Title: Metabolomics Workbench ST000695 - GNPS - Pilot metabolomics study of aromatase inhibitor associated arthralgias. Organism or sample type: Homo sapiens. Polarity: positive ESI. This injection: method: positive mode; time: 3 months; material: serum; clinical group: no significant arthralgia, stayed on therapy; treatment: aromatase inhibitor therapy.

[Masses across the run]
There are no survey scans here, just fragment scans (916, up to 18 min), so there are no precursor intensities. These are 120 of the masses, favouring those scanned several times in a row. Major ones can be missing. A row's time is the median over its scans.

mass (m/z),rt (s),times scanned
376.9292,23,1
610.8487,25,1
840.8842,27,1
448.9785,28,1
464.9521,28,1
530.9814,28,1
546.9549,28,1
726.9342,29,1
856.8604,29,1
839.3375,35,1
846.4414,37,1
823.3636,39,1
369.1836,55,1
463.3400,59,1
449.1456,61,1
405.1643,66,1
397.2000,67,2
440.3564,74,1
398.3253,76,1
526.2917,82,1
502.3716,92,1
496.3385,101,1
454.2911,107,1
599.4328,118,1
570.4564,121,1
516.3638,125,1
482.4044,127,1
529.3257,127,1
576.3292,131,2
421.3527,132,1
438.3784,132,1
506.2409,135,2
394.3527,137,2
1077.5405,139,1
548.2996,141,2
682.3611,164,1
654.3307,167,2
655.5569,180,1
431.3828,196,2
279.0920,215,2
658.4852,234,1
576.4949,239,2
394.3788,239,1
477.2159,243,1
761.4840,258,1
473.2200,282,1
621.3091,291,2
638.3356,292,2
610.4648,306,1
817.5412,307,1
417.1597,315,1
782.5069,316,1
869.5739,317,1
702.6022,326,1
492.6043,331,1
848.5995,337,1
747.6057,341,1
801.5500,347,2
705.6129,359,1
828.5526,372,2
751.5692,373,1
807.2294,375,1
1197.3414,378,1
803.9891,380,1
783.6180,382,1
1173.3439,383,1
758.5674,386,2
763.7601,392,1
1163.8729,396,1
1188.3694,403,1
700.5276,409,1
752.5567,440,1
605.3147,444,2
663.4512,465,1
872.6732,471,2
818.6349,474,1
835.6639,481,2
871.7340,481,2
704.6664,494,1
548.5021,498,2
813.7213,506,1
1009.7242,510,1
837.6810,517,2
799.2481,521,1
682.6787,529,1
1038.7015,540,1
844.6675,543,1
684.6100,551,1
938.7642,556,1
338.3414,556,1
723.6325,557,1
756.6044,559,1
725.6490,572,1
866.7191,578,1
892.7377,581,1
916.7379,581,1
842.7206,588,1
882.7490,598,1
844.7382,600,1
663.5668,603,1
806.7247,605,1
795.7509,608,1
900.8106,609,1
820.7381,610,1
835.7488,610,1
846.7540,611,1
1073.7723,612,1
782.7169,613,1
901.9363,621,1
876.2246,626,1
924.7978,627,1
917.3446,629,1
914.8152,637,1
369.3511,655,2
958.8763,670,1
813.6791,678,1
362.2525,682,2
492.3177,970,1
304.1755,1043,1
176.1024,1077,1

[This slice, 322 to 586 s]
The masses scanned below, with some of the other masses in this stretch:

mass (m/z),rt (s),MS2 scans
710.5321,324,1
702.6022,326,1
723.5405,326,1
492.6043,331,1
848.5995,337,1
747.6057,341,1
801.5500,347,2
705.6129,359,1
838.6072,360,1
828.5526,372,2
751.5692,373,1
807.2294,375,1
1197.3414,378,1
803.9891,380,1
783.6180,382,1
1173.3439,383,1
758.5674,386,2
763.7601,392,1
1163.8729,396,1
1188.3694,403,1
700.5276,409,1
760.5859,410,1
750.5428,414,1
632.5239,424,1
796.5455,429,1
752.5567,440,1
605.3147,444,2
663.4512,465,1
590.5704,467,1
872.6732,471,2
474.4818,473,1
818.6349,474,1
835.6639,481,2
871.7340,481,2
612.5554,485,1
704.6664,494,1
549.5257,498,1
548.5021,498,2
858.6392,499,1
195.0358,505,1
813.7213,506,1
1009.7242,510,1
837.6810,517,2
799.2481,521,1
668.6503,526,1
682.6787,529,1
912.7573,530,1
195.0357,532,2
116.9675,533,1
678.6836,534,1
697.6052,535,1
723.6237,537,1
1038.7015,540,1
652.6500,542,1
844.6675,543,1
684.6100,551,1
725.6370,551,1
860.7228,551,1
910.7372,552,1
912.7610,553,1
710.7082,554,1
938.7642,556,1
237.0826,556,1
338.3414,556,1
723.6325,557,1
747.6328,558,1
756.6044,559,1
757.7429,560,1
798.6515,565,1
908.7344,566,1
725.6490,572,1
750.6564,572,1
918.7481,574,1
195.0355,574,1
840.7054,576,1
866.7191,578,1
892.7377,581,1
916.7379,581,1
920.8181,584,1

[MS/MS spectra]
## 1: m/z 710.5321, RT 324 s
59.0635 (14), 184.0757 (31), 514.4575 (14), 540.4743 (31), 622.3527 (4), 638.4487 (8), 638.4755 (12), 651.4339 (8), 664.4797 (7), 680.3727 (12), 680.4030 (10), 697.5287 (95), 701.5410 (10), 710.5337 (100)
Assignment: Ranked ion formulas (unconfirmed): C44H72NO6+ 0.19.

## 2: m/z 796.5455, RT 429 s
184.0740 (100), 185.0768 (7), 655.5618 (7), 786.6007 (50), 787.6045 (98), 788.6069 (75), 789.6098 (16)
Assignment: Likely formula C44H78NO9P ([M+H]+, ion C44H79NO9P+).

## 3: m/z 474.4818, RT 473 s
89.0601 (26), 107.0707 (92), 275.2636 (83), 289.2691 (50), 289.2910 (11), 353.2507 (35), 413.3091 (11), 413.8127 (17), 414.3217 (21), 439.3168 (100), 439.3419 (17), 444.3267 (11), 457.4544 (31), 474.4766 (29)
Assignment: Low-mass fragments fit 107.0707 C4H11O3+, 89.0601 C4H9O2+.

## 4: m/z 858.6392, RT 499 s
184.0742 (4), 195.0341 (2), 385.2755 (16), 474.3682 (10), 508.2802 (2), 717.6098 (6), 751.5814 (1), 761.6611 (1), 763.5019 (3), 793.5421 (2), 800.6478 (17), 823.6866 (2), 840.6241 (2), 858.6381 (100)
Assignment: Ion formula probably C51H89NO7P+.
Peak formulas, by exact mass: 184.0742 C5H15NO4P+ | 385.2755 C25H37O3+ | 474.3682 C26H53NO4P+ | 508.2802 C27H43NO6P+ | 751.5814 C48H80O4P+ | 840.6241 C51H87NO6P+ | 858.6381 C51H89NO7P+ precursor

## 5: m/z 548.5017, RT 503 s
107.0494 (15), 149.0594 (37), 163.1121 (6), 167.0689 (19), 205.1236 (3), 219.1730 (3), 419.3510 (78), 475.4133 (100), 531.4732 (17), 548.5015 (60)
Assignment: [M+NH4]+ of C35H62O3; probably Irganox 1076, CCCCCCCCCCCCCCCCCCOC(=O)CCc1cc(C(C)(C)C)c(O)c(C(C)(C)C)c1 or a near isomer. Class: Fatty Acyls.
Peak formulas, by exact mass: 107.0494 C7H7O+ | 149.0594 C9H9O2+ | 163.1121 C11H15O+ | 419.3510 C27H47O3+ | 475.4133 C31H55O3+ | 548.5015 C35H66NO3+ precursor

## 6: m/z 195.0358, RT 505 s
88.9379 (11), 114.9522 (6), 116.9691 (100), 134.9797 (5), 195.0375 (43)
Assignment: Reads as inorganic or metal-containing ion.

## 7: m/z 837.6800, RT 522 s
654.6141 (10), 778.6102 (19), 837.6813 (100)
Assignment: Probably SM 42:1;O2, C47H95N2O6P, as [M+Na]+.
Peak formulas, by exact mass: 778.6102 C44H86NNaO6P+ | 837.6813 C47H95N2NaO6P+ precursor

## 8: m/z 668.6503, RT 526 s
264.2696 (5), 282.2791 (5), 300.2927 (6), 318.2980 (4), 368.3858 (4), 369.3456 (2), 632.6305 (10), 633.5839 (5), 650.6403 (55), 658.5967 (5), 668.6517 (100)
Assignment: Losses from the precursor: H2O to 650.6403, 2 H2O to 632.6305.

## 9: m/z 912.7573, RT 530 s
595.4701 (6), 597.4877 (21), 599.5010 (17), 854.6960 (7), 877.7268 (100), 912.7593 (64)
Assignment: Ion formula probably C57H100NO7+. The selected precursor is its M+2 isotope peak.

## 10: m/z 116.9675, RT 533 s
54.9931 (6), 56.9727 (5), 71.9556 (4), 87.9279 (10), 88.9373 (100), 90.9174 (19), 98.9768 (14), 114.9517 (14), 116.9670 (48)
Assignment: Reads as inorganic or metal-containing ion.

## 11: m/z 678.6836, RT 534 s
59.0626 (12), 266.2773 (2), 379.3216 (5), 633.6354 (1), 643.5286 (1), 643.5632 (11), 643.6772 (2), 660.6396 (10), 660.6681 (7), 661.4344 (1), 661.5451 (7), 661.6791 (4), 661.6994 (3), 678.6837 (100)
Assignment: Reads as inorganic or metal-containing ion. A better scan would help confirm this.

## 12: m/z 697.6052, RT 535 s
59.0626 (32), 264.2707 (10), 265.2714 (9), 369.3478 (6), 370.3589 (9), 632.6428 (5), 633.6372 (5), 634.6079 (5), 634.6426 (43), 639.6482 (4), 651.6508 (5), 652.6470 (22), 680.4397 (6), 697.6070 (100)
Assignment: Ion formula probably C41H81N2O6+. Another ion of the same compound would help confirm this.

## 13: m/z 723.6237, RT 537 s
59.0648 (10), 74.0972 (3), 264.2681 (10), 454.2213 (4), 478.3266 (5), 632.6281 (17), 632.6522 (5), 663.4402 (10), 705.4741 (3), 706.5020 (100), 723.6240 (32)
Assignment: Ion formula probably C43H83N2O6+. Another ion of the same compound would help confirm this.

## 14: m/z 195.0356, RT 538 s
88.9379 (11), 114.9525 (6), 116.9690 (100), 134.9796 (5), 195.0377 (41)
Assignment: Reads as inorganic or metal-containing ion.

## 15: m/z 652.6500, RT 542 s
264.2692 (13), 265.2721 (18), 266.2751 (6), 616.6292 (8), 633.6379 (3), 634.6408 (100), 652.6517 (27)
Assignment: Ion formula C42H84NO3+; adduct and structure open. The selected precursor is its M+2 isotope peak.

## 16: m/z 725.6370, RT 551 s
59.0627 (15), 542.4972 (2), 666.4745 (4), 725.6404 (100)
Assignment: Ion formula C43H85N2O6+; adduct and structure open. Another ion of the same compound would help confirm this.

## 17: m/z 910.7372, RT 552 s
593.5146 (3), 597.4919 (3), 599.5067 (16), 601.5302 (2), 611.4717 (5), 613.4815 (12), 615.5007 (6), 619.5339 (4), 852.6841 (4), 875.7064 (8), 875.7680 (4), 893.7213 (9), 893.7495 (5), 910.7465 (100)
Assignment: Ion formula probably C55H101NNaO7+. Another ion of the same compound would help confirm this.
Peak formulas, by exact mass: 597.4919 C39H65O4+ | 601.5302 C41H70NaO+ | 619.5339 C39H71O5+ | 852.6841 C52H93NaO7+• | 893.7213 C55H98NaO7+ | 893.7495 C55H100NNaO6+• | 910.7465 C55H101NNaO7+ precursor

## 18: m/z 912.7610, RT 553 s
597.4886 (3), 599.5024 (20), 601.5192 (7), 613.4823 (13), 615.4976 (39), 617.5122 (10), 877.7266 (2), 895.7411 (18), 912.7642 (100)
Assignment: Ion formula probably C57H102NO7+.
Peak formulas, by exact mass: 597.4886 C39H65O4+ | 599.5024 C39H67O4+ | 601.5192 C39H69O4+ | 613.4823 C39H65O5+ | 615.4976 C39H67O5+ | 617.5122 C39H69O5+ | 895.7411 C57H99O7+ | 912.7642 C57H102NO7+ precursor

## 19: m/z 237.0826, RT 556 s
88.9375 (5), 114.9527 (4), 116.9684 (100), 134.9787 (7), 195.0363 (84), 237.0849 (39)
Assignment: Reads as inorganic or metal-containing ion.

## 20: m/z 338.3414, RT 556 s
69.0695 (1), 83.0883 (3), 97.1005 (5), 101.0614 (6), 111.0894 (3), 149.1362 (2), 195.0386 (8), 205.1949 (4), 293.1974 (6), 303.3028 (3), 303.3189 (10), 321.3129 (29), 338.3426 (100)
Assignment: Ion formula C22H44NO+; adduct and structure open.

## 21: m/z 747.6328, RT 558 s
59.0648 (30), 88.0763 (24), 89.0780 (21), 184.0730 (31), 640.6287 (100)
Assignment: A weak lead: SM 37:0;O2, C42H87N2O6P, [M+H]+. A better scan would help confirm this.
Peak formulas, by exact mass: 88.0763 C4H10NO+ | 184.0730 C5H15NO4P+

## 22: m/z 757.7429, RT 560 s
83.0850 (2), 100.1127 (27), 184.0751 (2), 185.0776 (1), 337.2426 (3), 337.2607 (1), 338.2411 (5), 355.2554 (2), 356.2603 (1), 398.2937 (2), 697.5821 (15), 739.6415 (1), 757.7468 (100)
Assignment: Low-mass fragments fit 100.1127 C6H14N+, 83.0850 C6H11+.

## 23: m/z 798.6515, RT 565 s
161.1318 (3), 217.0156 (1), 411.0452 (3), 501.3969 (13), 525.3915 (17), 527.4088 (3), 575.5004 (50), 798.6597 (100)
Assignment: Ion formula probably C50H88NO6+.
Peak formulas, by exact mass: 161.1318 C12H17+ | 501.3969 C32H53O4+ | 525.3915 C34H53O4+ | 527.4088 C34H55O4+ | 575.5004 C37H67O4+ | 798.6597 C50H88NO6+ precursor

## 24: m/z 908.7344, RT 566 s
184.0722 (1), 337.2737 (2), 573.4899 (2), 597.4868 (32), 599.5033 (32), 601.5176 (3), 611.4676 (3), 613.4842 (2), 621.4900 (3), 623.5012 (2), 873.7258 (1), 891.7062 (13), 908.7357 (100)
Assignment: Likely formula C57H94O7 ([M+NH4]+, ion C57H98NO7+). Class: Glycerolipids.
Peak formulas, by exact mass: 337.2737 C21H37O3+ | 573.4899 C37H65O4+ | 597.4868 C39H65O4+ | 599.5033 C39H67O4+ | 601.5176 C39H69O4+ | 611.4676 C39H63O5+ | 613.4842 C39H65O5+ | 621.4900 C41H65O4+ | 623.5012 C41H67O4+ | 891.7062 C57H95O7+ | 908.7357 C57H98NO7+ precursor

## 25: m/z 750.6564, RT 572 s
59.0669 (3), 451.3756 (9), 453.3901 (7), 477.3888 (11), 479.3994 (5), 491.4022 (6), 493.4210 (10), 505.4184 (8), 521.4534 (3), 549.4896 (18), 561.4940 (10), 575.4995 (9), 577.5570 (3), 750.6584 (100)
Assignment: Ion formula probably C46H88NO6+. A better scan would help confirm this.

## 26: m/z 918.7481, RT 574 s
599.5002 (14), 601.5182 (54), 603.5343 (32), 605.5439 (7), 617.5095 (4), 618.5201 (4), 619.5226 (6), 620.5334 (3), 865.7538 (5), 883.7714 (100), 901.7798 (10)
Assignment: Ion formula probably C59H98NO6+. The selected precursor is its M+2 isotope peak.

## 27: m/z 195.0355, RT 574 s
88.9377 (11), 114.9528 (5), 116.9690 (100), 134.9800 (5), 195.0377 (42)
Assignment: Reads as inorganic or metal-containing ion.

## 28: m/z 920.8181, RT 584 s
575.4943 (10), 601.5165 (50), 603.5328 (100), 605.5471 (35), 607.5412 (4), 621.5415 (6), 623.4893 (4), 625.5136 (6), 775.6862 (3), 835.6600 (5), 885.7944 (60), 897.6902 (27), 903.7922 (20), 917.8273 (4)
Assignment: Ion formula probably C57H110NO7+.
Peak formulas, by exact mass: 575.4943 C36H65NO4+• | 603.5328 C39H71O4+ | 605.5471 C39H73O4+ | 623.4893 C37H67O7+ | 885.7944 C57H105O6+

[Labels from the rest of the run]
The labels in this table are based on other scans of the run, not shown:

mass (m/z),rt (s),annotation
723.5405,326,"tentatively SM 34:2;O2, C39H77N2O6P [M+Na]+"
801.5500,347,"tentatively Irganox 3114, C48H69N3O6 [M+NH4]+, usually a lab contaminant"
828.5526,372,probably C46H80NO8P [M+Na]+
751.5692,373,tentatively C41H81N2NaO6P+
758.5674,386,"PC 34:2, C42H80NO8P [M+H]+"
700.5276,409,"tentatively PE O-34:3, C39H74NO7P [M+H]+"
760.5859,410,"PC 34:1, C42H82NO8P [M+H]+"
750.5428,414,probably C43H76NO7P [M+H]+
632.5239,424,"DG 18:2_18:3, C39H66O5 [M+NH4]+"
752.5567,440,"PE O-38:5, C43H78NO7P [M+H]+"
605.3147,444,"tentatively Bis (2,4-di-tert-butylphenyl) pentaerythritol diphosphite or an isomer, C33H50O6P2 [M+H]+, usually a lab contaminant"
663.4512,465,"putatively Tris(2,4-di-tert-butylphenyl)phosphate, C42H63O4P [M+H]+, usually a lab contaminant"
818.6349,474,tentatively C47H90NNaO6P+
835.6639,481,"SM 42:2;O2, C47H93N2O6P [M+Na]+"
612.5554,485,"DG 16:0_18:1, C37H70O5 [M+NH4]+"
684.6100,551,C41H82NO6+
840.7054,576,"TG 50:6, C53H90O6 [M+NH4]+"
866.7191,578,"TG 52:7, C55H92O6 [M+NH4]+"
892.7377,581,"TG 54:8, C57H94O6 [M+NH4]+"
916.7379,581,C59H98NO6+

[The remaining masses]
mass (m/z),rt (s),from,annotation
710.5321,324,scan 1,unknown
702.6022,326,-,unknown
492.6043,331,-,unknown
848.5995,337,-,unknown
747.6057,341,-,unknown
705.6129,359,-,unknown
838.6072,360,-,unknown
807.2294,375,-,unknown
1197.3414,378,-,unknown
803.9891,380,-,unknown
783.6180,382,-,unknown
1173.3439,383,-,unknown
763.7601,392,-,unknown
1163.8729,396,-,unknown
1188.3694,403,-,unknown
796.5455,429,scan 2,probably C44H78NO9P [M+H]+
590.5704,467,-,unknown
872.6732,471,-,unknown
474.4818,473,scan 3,unknown
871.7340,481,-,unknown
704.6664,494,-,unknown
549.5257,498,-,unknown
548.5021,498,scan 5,"likely Irganox 1076 or an isomer, C35H62O3 [M+NH4]+, usually a lab contaminant"
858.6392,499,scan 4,tentatively C51H89NO7P+
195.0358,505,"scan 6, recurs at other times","probably an inorganic or metal-containing ion (perhaps background, or a peak's tail)"
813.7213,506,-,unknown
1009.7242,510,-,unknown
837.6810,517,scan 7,"likely SM 42:1;O2, C47H95N2O6P [M+Na]+"
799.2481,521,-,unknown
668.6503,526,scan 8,unknown
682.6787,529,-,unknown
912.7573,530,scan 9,perhaps an isotope peak of C57H100NO7+
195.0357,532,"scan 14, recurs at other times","probably an inorganic or metal-containing ion (perhaps background, or a peak's tail)"
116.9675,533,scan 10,probably an inorganic or metal-containing ion
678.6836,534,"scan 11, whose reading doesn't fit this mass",unknown
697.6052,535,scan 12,tentatively C41H81N2O6+
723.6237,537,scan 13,tentatively C43H83N2O6+
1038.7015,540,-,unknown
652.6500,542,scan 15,perhaps an isotope peak of C42H84NO3+
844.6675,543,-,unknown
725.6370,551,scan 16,probably C43H85N2O6+
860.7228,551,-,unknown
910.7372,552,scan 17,tentatively C55H101NNaO7+
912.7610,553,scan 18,tentatively C57H102NO7+
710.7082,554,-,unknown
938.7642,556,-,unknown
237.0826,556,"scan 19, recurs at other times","probably an inorganic or metal-containing ion (perhaps background, or a peak's tail)"
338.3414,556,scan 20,probably C22H44NO+
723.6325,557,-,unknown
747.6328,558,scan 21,"tentatively SM 37:0;O2, C42H87N2O6P [M+H]+"
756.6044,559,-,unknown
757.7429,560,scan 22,unknown
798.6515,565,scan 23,tentatively C50H88NO6+
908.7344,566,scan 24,probably C57H94O7 [M+NH4]+
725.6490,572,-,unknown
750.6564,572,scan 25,tentatively C46H88NO6+
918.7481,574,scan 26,perhaps an isotope peak of C59H98NO6+
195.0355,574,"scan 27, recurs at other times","probably an inorganic or metal-containing ion (perhaps background, or a peak's tail)"
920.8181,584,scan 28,tentatively C57H110NO7+